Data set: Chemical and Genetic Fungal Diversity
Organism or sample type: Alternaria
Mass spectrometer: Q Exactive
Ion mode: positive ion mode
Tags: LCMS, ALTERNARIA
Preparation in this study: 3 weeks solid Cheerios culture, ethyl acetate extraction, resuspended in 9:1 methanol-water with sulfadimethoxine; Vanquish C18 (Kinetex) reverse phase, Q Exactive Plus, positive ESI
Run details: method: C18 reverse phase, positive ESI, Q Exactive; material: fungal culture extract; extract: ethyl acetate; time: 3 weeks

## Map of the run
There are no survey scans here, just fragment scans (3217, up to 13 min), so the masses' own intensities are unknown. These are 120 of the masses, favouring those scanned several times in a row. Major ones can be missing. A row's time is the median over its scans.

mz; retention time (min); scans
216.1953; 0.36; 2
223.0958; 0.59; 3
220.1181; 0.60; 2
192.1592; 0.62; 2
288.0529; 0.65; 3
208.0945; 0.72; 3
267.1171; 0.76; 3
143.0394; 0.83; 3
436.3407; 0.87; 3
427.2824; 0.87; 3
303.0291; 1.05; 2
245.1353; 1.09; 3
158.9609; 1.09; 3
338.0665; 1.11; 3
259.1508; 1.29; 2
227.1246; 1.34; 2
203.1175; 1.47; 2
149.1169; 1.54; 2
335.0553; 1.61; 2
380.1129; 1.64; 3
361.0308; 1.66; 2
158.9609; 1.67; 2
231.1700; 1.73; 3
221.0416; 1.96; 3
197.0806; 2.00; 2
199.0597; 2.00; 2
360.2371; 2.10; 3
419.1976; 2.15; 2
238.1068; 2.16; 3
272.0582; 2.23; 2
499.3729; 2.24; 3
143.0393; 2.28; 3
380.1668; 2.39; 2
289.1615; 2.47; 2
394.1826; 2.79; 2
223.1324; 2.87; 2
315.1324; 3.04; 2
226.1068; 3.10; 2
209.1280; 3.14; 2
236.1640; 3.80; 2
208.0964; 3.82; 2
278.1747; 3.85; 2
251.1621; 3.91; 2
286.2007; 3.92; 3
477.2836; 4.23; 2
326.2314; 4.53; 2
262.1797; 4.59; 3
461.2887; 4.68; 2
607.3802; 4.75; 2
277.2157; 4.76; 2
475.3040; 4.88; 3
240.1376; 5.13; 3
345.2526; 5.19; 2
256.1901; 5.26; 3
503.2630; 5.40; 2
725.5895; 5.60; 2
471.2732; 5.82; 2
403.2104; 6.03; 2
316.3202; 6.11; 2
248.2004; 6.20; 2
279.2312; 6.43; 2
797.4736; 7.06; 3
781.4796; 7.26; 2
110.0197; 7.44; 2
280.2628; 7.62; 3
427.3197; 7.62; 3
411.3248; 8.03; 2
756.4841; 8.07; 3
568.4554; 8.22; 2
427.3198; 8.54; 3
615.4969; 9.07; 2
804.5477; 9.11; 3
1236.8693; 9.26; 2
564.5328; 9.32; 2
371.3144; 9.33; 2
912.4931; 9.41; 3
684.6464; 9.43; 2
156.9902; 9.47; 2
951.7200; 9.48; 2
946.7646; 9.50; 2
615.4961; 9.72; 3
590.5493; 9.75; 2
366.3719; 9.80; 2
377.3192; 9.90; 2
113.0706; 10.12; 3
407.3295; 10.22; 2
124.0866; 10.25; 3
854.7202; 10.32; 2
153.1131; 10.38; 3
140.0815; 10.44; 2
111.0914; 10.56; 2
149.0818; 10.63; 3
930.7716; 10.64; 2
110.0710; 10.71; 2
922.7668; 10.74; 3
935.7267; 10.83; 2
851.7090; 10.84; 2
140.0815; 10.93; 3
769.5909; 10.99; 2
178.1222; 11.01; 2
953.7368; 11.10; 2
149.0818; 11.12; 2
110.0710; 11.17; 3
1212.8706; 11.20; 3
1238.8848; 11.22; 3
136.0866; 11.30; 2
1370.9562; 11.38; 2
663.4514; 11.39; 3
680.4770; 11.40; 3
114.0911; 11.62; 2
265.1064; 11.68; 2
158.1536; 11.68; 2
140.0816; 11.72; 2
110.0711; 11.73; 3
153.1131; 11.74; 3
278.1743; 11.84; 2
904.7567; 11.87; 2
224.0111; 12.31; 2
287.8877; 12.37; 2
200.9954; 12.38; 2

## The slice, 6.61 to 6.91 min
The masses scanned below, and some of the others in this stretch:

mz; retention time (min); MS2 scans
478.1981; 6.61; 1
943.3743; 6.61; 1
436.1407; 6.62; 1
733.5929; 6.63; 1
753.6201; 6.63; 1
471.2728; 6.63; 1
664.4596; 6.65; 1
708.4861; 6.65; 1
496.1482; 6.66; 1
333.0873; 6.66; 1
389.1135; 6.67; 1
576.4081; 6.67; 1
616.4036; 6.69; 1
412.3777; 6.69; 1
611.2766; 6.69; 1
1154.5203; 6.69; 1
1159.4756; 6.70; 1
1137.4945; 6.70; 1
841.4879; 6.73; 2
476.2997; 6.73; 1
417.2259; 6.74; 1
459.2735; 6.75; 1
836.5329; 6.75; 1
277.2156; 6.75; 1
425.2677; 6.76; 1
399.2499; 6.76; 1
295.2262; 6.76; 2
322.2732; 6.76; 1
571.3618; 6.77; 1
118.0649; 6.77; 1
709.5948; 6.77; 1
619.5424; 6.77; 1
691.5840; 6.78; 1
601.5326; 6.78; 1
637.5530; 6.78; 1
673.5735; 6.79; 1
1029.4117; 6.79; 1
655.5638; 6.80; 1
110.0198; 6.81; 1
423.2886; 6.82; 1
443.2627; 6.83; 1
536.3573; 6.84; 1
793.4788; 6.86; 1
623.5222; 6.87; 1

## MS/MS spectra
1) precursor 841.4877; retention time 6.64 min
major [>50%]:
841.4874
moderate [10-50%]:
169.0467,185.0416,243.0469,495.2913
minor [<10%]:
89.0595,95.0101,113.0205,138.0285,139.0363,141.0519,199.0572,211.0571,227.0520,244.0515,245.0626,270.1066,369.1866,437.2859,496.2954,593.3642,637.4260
Likely Roselipin 2B, CCC(C)CC(C)CC(C)C(OC1OC(COC(C)=O)C(O)C(O)C1O)C(C)C=C(C)C(O)C(C)C=C(C)C(O)C(C)C=C(C)C(=O)OCC(O)C(O)C(O)CO or a close isomer (C42H74O15, [M+Na]+).
Assigned peaks: 89.0595 C4H9O2+; 95.0101 C3H4NaO2+; 113.0205 C3H6NaO3+; 139.0363 C5H8NaO3+; 141.0519 C5H10NaO3+; 169.0467 C6H10NaO4+; 185.0416 C6H10NaO5+; 199.0572 C7H12NaO5+; 211.0571 C8H12NaO5+; 227.0520 C8H12NaO6+; 243.0469 C8H12NaO7+; 245.0626 C8H14NaO7+; 369.1866 C17H30NaO7+; 437.2859 C23H42NaO6+; 495.2913 C25H44NaO8+; 593.3642 C31H54NaO9+; 637.4260 C34H62NaO9+; 841.4874 C42H74NaO15+ precursor

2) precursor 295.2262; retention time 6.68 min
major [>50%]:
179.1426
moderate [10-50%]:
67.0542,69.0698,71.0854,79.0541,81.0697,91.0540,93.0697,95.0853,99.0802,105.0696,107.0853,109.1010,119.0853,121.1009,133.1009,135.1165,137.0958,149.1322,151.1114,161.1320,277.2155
C18H30O3, seen as [M+H]+: FA 18:3;O. Only the carbons, unsaturation and extra oxygens of the chain are known.
Assigned peaks: 67.0542 C5H7+; 69.0698 C5H9+; 71.0854 C5H11+; 79.0541 C6H7+; 81.0697 C6H9+; 91.0540 C7H7+; 93.0697 C7H9+; 95.0853 C7H11+; 99.0802 C6H11O+; 105.0696 C8H9+; 107.0853 C8H11+; 109.1010 C8H13+; 119.0853 C9H11+; 133.1009 C10H13+; 135.1165 C10H15+; 137.0958 C9H13O+; 149.1322 C11H17+; 151.1114 C10H15O+; 161.1320 C12H17+; 179.1426 C12H19O+; 277.2155 C18H29O2+

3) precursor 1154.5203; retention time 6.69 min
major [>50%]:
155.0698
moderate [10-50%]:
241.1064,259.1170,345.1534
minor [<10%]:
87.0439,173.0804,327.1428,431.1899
C52H84NO27+; most likely C52H80O27 as [M+NH4]+. No structure assigned.
Ranked candidates for C52H80O27 [M+NH4]+: CC(O)CC(=O)OC(C)CC(=O)OC(C)CC(=O)OC(C)CC(=O)OC(C)CC(=O)OC(C)CC(=O)OC(C)CC(=O)OC(C)CC(=O)OC(C)CC(=O)OC(C)CC(=O)OC(C)CC(=O)OC(C)CC(=O)OC(C)CC(=O)O (in silico): 19%; none of these: 81%
Assigned peaks: 87.0439 C4H7O2+; 155.0698 C8H11O3+; 173.0804 C8H13O4+; 241.1064 C12H17O5+; 259.1170 C12H19O6+; 327.1428 C16H23O7+; 345.1534 C16H25O8+; 431.1899 C20H31O10+

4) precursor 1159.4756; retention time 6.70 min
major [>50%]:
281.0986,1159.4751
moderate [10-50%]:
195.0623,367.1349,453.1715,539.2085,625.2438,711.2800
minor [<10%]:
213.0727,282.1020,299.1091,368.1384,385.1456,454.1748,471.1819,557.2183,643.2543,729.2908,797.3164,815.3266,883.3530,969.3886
Appears at about the same time as scan 3, and together they fit one molecule, C52H80O27, as [M+NH4]+ there and [M+Na]+ here. The ion is then C52H80NaO27+.
Ranked candidates for C52H80O27 [M+Na]+: CC(O)CC(=O)OC(C)CC(=O)OC(C)CC(=O)OC(C)CC(=O)OC(C)CC(=O)OC(C)CC(=O)OC(C)CC(=O)OC(C)CC(=O)OC(C)CC(=O)OC(C)CC(=O)OC(C)CC(=O)OC(C)CC(=O)OC(C)CC(=O)O (in silico): 18%; none of these: 82%
Assigned peaks: 195.0623 C8H12NaO4+; 213.0727 C8H14NaO5+; 281.0986 C12H18NaO6+; 299.1091 C12H20NaO7+; 367.1349 C16H24NaO8+; 385.1456 C16H26NaO9+; 453.1715 C20H30NaO10+; 471.1819 C20H32NaO11+; 643.2543 C28H44NaO15+; 711.2800 C32H48NaO16+; 729.2908 C32H50NaO17+; 797.3164 C36H54NaO18+; 815.3266 C36H56NaO19+; 883.3530 C40H60NaO20+; 969.3886 C44H66NaO22+; 1159.4751 C52H80NaO27+ precursor

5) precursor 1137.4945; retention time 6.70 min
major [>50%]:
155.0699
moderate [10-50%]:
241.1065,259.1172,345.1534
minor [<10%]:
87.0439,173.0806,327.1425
Comes out with scan 3, and together they fit one molecule, C52H80O27, as [M+NH4]+ there and [M+H]+ here. The ion is then C52H81O27+.
Assigned peaks: 87.0439 C4H7O2+; 155.0699 C8H11O3+; 173.0806 C8H13O4+; 241.1065 C12H17O5+; 259.1172 C12H19O6+; 327.1425 C16H23O7+; 345.1534 C16H25O8+

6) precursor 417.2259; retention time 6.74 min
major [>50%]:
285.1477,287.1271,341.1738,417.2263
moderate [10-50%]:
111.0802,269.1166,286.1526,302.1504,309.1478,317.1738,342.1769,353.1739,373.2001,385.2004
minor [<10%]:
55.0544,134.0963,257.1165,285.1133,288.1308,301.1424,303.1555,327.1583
C24H33O6+; most likely C24H32O6 as [M+H]+. No structure assigned.
Assigned peaks: 55.0544 C4H7+; 111.0802 C7H11O+; 257.1165 C16H17O3+; 269.1166 C17H17O3+; 285.1477 C18H21O3+; 287.1271 C17H19O4+; 301.1424 C18H21O4+; 302.1504 C18H22O4+•; 317.1738 C19H25O4+; 327.1583 C20H23O4+; 341.1738 C21H25O4+; 353.1739 C22H25O4+; 373.2001 C22H29O5+; 385.2004 C23H29O5+; 417.2263 C24H33O6+ precursor

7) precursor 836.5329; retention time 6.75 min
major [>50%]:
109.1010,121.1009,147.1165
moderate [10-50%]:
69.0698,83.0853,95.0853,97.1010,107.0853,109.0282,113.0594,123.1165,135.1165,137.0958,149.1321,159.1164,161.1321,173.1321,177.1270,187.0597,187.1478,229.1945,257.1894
Appears at about the same time as scan 1, and together they fit one molecule, C42H74O15, as [M+Na]+ there and [M+NH4]+ here. So this ion is probably C42H78NO15+.
Ranked candidates for C42H74O15 [M+NH4]+: Roselipin 2B, CCC(C)CC(C)CC(C)C(OC1OC(COC(C)=O)C(O)C(O)C1O)C(C)C=C(C)C(O)C(C)C=C(C)C(O)C(C)C=C(C)C(=O)OCC(O)C(O)C(O)CO: 44%; CCC(C)CC(C)CC(C)C(OC1OC(COC(C)=O)C(O)C(O)C1O)C(C)C=C(C)CC(C)(O)C=C(C)C(O)C(C)C=C(C)C(=O)OCC(O)C(O)C(O)CO: 9%; none of these: 47%
Assigned peaks: 69.0698 C5H9+; 83.0853 C6H11+; 95.0853 C7H11+; 97.1010 C7H13+; 107.0853 C8H11+; 109.0282 C6H5O2+; 109.1010 C8H13+; 113.0594 C6H9O2+; 123.1165 C9H15+; 135.1165 C10H15+; 137.0958 C9H13O+; 147.1165 C11H15+; 149.1321 C11H17+; 159.1164 C12H15+; 161.1321 C12H17+; 173.1321 C13H17+; 177.1270 C12H17O+; 187.0597 C8H11O5+; 187.1478 C14H19+; 229.1945 C17H25+; 257.1894 C18H25O+

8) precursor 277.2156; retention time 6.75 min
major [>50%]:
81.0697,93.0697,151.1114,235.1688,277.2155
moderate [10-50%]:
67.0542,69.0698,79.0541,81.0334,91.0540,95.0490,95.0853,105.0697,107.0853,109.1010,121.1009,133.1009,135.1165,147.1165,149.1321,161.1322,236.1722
Elutes with scan 2, and the two masses fit one molecule, C18H30O3, as [M+H]+ there and [M+H-H2O]+ here. A weak lead: FA 18:3;O, C18H30O3, [M+H-H2O]+.
Assigned peaks: 67.0542 C5H7+; 69.0698 C5H9+; 79.0541 C6H7+; 81.0334 C5H5O+; 81.0697 C6H9+; 91.0540 C7H7+; 93.0697 C7H9+; 95.0490 C6H7O+; 95.0853 C7H11+; 105.0697 C8H9+; 107.0853 C8H11+; 109.1010 C8H13+; 133.1009 C10H13+; 135.1165 C10H15+; 147.1165 C11H15+; 149.1321 C11H17+; 151.1114 C10H15O+; 161.1322 C12H17+; 235.1688 C15H23O2+; 277.2155 C18H29O2+ precursor

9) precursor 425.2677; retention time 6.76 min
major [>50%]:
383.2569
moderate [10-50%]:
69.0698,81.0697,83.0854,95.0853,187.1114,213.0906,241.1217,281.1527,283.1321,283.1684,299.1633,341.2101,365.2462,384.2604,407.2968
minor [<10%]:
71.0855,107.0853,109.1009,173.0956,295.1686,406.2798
C27H37O4+; most likely C27H36O4 as [M+H]+. No structure assigned.
Assigned peaks: 69.0698 C5H9+; 71.0855 C5H11+; 81.0697 C6H9+; 83.0854 C6H11+; 95.0853 C7H11+; 107.0853 C8H11+; 109.1009 C8H13+; 173.0956 C12H13O+; 187.1114 C13H15O+; 213.0906 C14H13O2+; 241.1217 C16H17O2+; 281.1527 C19H21O2+; 283.1321 C18H19O3+; 283.1684 C19H23O2+; 295.1686 C20H23O2+; 299.1633 C19H23O3+; 341.2101 C22H29O3+; 365.2462 C25H33O2+; 383.2569 C25H35O3+

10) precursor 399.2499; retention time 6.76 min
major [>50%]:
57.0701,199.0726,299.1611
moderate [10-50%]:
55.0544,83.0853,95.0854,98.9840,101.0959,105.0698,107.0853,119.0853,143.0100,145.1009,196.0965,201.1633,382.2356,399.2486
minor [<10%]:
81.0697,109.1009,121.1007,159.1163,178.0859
[M+H]+ of C18H39O7P, probably Tri(butoxyethyl)phosphate, CCCCOCCOP(=O)(OCCOCCCC)OCCOCCCC.
Ranked candidates for C18H39O7P [M+H]+: Tri(butoxyethyl)phosphate, CCCCOCCOP(=O)(OCCOCCCC)OCCOCCCC: 89%; none of these: 11%
Assigned peaks: 55.0544 C4H7+; 57.0701 C4H9+; 81.0697 C6H9+; 83.0853 C6H11+; 95.0854 C7H11+; 98.9840 H4O4P+; 101.0959 C6H13O+; 105.0698 C8H9+; 107.0853 C8H11+; 109.1009 C8H13+; 119.0853 C9H11+; 143.0100 C2H8O5P+; 145.1009 C11H13+; 159.1163 C12H15+; 199.0726 C6H16O5P+; 201.1633 C15H21+; 299.1611 C12H28O6P+; 399.2486 C18H40O7P+ precursor

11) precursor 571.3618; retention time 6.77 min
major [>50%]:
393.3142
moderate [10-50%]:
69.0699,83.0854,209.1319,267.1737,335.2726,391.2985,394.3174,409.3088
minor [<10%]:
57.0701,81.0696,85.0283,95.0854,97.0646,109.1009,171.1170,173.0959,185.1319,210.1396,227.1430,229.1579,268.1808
Best ion formula, uncertain: C34H51O7+.
Assigned peaks: 57.0701 C4H9+; 69.0699 C5H9+; 81.0696 C6H9+; 83.0854 C6H11+; 85.0283 C4H5O2+; 95.0854 C7H11+; 97.0646 C6H9O+; 109.1009 C8H13+; 171.1170 C13H15+; 173.0959 C12H13O+; 185.1319 C14H17+; 209.1319 C16H17+; 227.1430 C16H19O+; 229.1579 C16H21O+; 267.1737 C19H23O+; 335.2726 C25H35+; 391.2985 C28H39O+; 393.3142 C28H41O+; 409.3088 C28H41O2+

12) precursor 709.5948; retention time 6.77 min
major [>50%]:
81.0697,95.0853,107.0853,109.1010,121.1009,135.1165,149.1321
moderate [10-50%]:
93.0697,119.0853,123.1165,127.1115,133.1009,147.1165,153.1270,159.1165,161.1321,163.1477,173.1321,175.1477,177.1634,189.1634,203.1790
Tentative formulas, best first: C43H81O7+ 0.80. The first would be C43H80O7 as [M+H]+. Under C43H81O7+: fragment formulas: 203.1790 C15H23+, 189.1634 C14H21+, 177.1634 C13H21+, 175.1477 C13H19+, 173.1321 C13H17+, 163.1477 C12H19+, 161.1321 C12H17+, 159.1165 C12H15+, 153.1270 C10H17O+, 149.1321 C11H17+, 147.1165 C11H15+, 135.1165 C10H15+, 133.1009 C10H13+, 127.1115 C8H15O+, 123.1165 C9H15+, 119.0853 C9H11+, 109.1010 C8H13+, 107.0853 C8H11+, 95.0853 C7H11+, 93.0697 C7H9+, 81.0697 C6H9+. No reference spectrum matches.

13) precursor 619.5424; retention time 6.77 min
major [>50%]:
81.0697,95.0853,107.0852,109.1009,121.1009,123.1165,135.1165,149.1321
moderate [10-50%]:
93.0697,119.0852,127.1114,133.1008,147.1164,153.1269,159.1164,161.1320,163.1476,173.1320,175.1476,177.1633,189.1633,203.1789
The ion is best explained as C43H71O2+.
Assigned peaks: 81.0697 C6H9+; 93.0697 C7H9+; 95.0853 C7H11+; 107.0852 C8H11+; 109.1009 C8H13+; 119.0852 C9H11+; 123.1165 C9H15+; 127.1114 C8H15O+; 133.1008 C10H13+; 135.1165 C10H15+; 147.1164 C11H15+; 149.1321 C11H17+; 153.1269 C10H17O+; 159.1164 C12H15+; 161.1320 C12H17+; 163.1476 C12H19+; 173.1320 C13H17+; 175.1476 C13H19+; 177.1633 C13H21+; 189.1633 C14H21+; 203.1789 C15H23+

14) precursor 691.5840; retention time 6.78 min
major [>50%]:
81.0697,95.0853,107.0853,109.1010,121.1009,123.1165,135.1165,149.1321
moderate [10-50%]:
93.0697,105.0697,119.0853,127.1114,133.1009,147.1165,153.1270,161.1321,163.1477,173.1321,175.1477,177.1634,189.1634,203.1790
Tentative formulas, best first: C43H79O6+ 0.58. The first would be C43H78O6 as [M+H]+. Under C43H79O6+: fragments: 203.1790 C15H23+, 189.1634 C14H21+, 177.1634 C13H21+, 175.1477 C13H19+, 173.1321 C13H17+, 163.1477 C12H19+, 161.1321 C12H17+, 153.1270 C10H17O+, 149.1321 C11H17+, 147.1165 C11H15+, 135.1165 C10H15+, 133.1009 C10H13+, 127.1114 C8H15O+, 123.1165 C9H15+, 119.0853 C9H11+, 109.1010 C8H13+, 107.0853 C8H11+, 105.0697 C8H9+, 95.0853 C7H11+, 93.0697 C7H9+, 81.0697 C6H9+. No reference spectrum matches. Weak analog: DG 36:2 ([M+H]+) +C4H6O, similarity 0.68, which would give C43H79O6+.

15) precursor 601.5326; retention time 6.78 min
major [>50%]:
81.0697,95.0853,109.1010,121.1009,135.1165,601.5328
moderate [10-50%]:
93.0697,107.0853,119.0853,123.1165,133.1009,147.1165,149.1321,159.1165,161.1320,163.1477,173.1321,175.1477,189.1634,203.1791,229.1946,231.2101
Tentative formulas, best first: C43H69O+ 0.88. The first would be C43H68O as [M+H]+. Under C43H69O+: assigned product ions: 231.2101 C17H27+, 229.1946 C17H25+, 203.1791 C15H23+, 189.1634 C14H21+, 175.1477 C13H19+, 173.1321 C13H17+, 163.1477 C12H19+, 161.1320 C12H17+, 159.1165 C12H15+, 149.1321 C11H17+, 147.1165 C11H15+, 135.1165 C10H15+, 133.1009 C10H13+, 123.1165 C9H15+, 119.0853 C9H11+, 109.1010 C8H13+, 107.0853 C8H11+, 95.0853 C7H11+, 93.0697 C7H9+, 81.0697 C6H9+. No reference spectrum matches.

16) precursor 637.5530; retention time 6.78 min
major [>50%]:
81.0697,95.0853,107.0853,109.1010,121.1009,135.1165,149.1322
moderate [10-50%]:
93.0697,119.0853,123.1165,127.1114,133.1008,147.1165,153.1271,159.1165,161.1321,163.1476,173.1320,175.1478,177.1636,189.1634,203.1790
Formula C43H72O3 ([M+H]+), rings plus double bonds: 8. No structure assigned.
Assigned peaks: 81.0697 C6H9+; 93.0697 C7H9+; 95.0853 C7H11+; 107.0853 C8H11+; 109.1010 C8H13+; 119.0853 C9H11+; 123.1165 C9H15+; 127.1114 C8H15O+; 133.1008 C10H13+; 135.1165 C10H15+; 147.1165 C11H15+; 149.1322 C11H17+; 153.1271 C10H17O+; 159.1165 C12H15+; 161.1321 C12H17+; 163.1476 C12H19+; 173.1320 C13H17+; 175.1478 C13H19+; 177.1636 C13H21+; 189.1634 C14H21+; 203.1790 C15H23+

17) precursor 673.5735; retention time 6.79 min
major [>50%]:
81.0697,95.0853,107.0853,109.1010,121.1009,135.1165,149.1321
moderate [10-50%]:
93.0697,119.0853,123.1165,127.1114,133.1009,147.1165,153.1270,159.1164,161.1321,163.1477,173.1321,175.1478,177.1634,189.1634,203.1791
Tentative formulas, best first: C43H77O5+ 0.58. The first would be C43H76O5 as [M+H]+. Under C43H77O5+: assigned ions: 203.1791 C15H23+, 189.1634 C14H21+, 177.1634 C13H21+, 175.1478 C13H19+, 173.1321 C13H17+, 163.1477 C12H19+, 161.1321 C12H17+, 159.1164 C12H15+, 153.1270 C10H17O+, 149.1321 C11H17+, 147.1165 C11H15+, 135.1165 C10H15+, 133.1009 C10H13+, 127.1114 C8H15O+, 123.1165 C9H15+, 119.0853 C9H11+, 109.1010 C8H13+, 107.0853 C8H11+, 95.0853 C7H11+, 93.0697 C7H9+, 81.0697 C6H9+. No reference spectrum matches.

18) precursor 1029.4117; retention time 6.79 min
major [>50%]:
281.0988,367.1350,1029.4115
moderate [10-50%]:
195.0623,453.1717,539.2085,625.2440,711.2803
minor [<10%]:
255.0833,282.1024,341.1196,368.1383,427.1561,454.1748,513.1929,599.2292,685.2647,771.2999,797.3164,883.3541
C46H70NaO24+; most likely C46H70O24 as [M+Na]+. No structure assigned.
Ranked candidates for C46H70O24 [M+Na]+: CC(=O)OC(C)CC(=O)OC(C)CC(=O)OC(C)CC(=O)OC(C)CC(=O)OC(C)CC(=O)OC(C)CC(=O)OC(C)CC(=O)OC(C)CC(=O)OC(C)CC(=O)OC(C)CC(=O)OC(C)CC(=O)O (in silico): 22%; none of these: 78%
Assigned peaks: 195.0623 C8H12NaO4+; 255.0833 C10H16NaO6+; 281.0988 C12H18NaO6+; 341.1196 C14H22NaO8+; 367.1350 C16H24NaO8+; 427.1561 C18H28NaO10+; 453.1717 C20H30NaO10+; 513.1929 C22H34NaO12+; 599.2292 C26H40NaO14+; 625.2440 C28H42NaO14+; 685.2647 C30H46NaO16+; 711.2803 C32H48NaO16+; 797.3164 C36H54NaO18+; 883.3541 C40H60NaO20+; 1029.4115 C46H70NaO24+ precursor

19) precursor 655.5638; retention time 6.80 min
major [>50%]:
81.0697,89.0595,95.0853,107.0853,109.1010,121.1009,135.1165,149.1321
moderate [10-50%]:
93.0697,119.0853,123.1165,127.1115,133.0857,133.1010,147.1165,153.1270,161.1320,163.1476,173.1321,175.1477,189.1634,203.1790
Small ions: 173.1321 C13H17+, 163.1476 C12H19+, 161.1320 C12H17+, 153.1270 C10H17O+, 149.1321 C11H17+, 147.1165 C11H15+, 135.1165 C10H15+, 133.1010 C10H13+, 133.0857 C6H13O3+, 127.1115 C8H15O+, 123.1165 C9H15+, 119.0853 C9H11+, 109.1010 C8H13+, 107.0853 C8H11+, 95.0853 C7H11+, 93.0697 C7H9+, 89.0595 C4H9O2+, 81.0697 C6H9+. Commonly read as 133.0857 (polyethylene glycol unit), 89.0595 (polyethylene glycol unit), though other structures fit. Formula: undetermined. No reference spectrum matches.

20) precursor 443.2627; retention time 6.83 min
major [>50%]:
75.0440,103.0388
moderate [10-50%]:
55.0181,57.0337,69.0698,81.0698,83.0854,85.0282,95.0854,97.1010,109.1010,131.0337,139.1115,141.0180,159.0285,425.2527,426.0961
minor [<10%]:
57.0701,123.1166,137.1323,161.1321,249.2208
Best ion formula, uncertain: C23H39O8+.
Assigned peaks: 55.0181 C3H3O+; 57.0337 C3H5O+; 57.0701 C4H9+; 69.0698 C5H9+; 75.0440 C3H7O2+; 81.0698 C6H9+; 83.0854 C6H11+; 85.0282 C4H5O2+; 95.0854 C7H11+; 97.1010 C7H13+; 103.0388 C4H7O3+; 109.1010 C8H13+; 123.1166 C9H15+; 131.0337 C5H7O4+; 137.1323 C10H17+; 139.1115 C9H15O+; 141.0180 C6H5O4+; 159.0285 C6H7O5+; 161.1321 C12H17+; 249.2208 C17H29O+; 425.2527 C23H37O7+

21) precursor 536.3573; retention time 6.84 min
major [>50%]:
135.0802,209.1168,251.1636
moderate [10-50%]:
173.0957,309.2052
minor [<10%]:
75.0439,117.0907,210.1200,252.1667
C30H50NO7+; most likely C30H46O7 as [M+NH4]+. No structure assigned.
Assigned peaks: 75.0439 C3H7O2+; 117.0907 C6H13O2+; 135.0802 C9H11O+; 173.0957 C12H13O+; 209.1168 C12H17O3+; 251.1636 C15H23O3+; 309.2052 C18H29O4+

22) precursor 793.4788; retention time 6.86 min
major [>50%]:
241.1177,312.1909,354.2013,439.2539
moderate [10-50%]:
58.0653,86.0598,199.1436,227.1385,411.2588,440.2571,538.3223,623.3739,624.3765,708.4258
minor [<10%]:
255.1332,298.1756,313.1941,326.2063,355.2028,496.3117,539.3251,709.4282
Small ions: 86.0598 C4H8NO+, 58.0653 C3H8N+. Formula: undetermined. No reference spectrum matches.

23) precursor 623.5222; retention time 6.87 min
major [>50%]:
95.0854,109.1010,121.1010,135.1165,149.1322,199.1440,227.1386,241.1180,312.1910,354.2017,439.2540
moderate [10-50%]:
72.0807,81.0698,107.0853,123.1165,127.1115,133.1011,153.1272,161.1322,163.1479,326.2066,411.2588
Small ions: 163.1479 C12H19+, 161.1322 C12H17+, 153.1272 C10H17O+, 149.1322 C11H17+, 135.1165 C10H15+, 133.1011 C10H13+, 127.1115 C8H15O+, 123.1165 C9H15+, 109.1010 C8H13+, 107.0853 C8H11+, 95.0854 C7H11+, 81.0698 C6H9+, 72.0807 C4H10N+. Formula: undetermined. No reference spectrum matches.

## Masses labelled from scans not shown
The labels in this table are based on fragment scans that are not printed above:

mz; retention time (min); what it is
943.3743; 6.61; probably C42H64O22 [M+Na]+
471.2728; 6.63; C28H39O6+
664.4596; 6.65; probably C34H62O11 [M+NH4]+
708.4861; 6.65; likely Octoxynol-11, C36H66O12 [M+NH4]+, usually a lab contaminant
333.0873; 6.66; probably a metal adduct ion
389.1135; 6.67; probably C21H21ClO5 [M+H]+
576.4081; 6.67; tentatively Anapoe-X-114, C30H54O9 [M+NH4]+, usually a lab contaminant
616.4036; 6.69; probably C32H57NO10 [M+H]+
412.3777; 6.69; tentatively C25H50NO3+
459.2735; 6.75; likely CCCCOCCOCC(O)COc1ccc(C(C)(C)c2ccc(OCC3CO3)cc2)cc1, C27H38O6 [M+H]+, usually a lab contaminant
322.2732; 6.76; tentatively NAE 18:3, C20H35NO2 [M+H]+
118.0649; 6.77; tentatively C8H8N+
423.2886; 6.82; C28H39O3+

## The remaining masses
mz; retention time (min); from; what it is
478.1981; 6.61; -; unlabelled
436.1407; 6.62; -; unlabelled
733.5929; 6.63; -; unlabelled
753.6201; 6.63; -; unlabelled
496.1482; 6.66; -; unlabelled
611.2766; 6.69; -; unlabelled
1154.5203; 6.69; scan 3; probably C52H80O27 [M+NH4]+
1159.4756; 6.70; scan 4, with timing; probably [M+Na]+ of the molecule that gives 1154.5203 (C52H80O27)
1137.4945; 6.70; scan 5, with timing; probably [M+H]+ of the molecule that gives 1154.5203 (C52H80O27)
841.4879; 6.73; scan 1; likely Roselipin 2B or an isomer, C42H74O15 [M+Na]+
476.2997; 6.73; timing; probably [M+NH4]+ of the molecule that gives 459.2735 (C27H38O6), usually a lab contaminant
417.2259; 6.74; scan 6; probably C24H32O6 [M+H]+
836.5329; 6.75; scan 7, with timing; probably [M+NH4]+ of the molecule that gives 841.4879 (likely Roselipin 2B or an isomer)
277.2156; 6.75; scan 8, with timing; probably [M+H-H2O]+ of the molecule that gives 295.2262 (putatively FA 18:3;O)
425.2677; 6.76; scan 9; probably C27H36O4 [M+H]+
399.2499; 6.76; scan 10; likely Tri(butoxyethyl)phosphate, C18H39O7P [M+H]+, usually a lab contaminant
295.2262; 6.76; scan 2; putatively FA 18:3;O, C18H30O3 [M+H]+
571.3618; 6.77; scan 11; tentatively C34H51O7+
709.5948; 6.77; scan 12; unlabelled
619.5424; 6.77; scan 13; C43H71O2+
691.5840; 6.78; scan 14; unlabelled
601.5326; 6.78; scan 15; unlabelled
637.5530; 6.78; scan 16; probably C43H72O3 [M+H]+
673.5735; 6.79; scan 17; unlabelled
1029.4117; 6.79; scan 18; probably C46H70O24 [M+Na]+
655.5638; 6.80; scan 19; unlabelled
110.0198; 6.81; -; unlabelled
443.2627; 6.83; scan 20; tentatively C23H39O8+
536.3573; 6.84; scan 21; probably C30H46O7 [M+NH4]+
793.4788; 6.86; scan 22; unlabelled
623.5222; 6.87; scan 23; unlabelled

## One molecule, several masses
- At 6.69 min, 3 masses probably come from one molecule, C52H80O27: 1154.5203 [M+NH4]+, 1137.4945 [M+H]+ and 1159.4756 [M+Na]+.
- At 6.73 min, 2 masses probably come from one molecule, likely Roselipin 2B or an isomer (C42H74O15): 841.4879 [M+Na]+ and 836.5329 [M+NH4]+.
- At 6.75 min, 2 masses probably come from one molecule, likely CCCCOCCOCC(O)COc1ccc(C(C)(C)c2ccc(OCC3CO3)cc2)cc1 (C27H38O6), usually a lab contaminant: 459.2735 [M+H]+ and 476.2997 [M+NH4]+.
- At 6.76 min, 2 masses probably come from one molecule, putatively FA 18:3;O (C18H30O3): 295.2262 [M+H]+ and 277.2156 [M+H-H2O]+.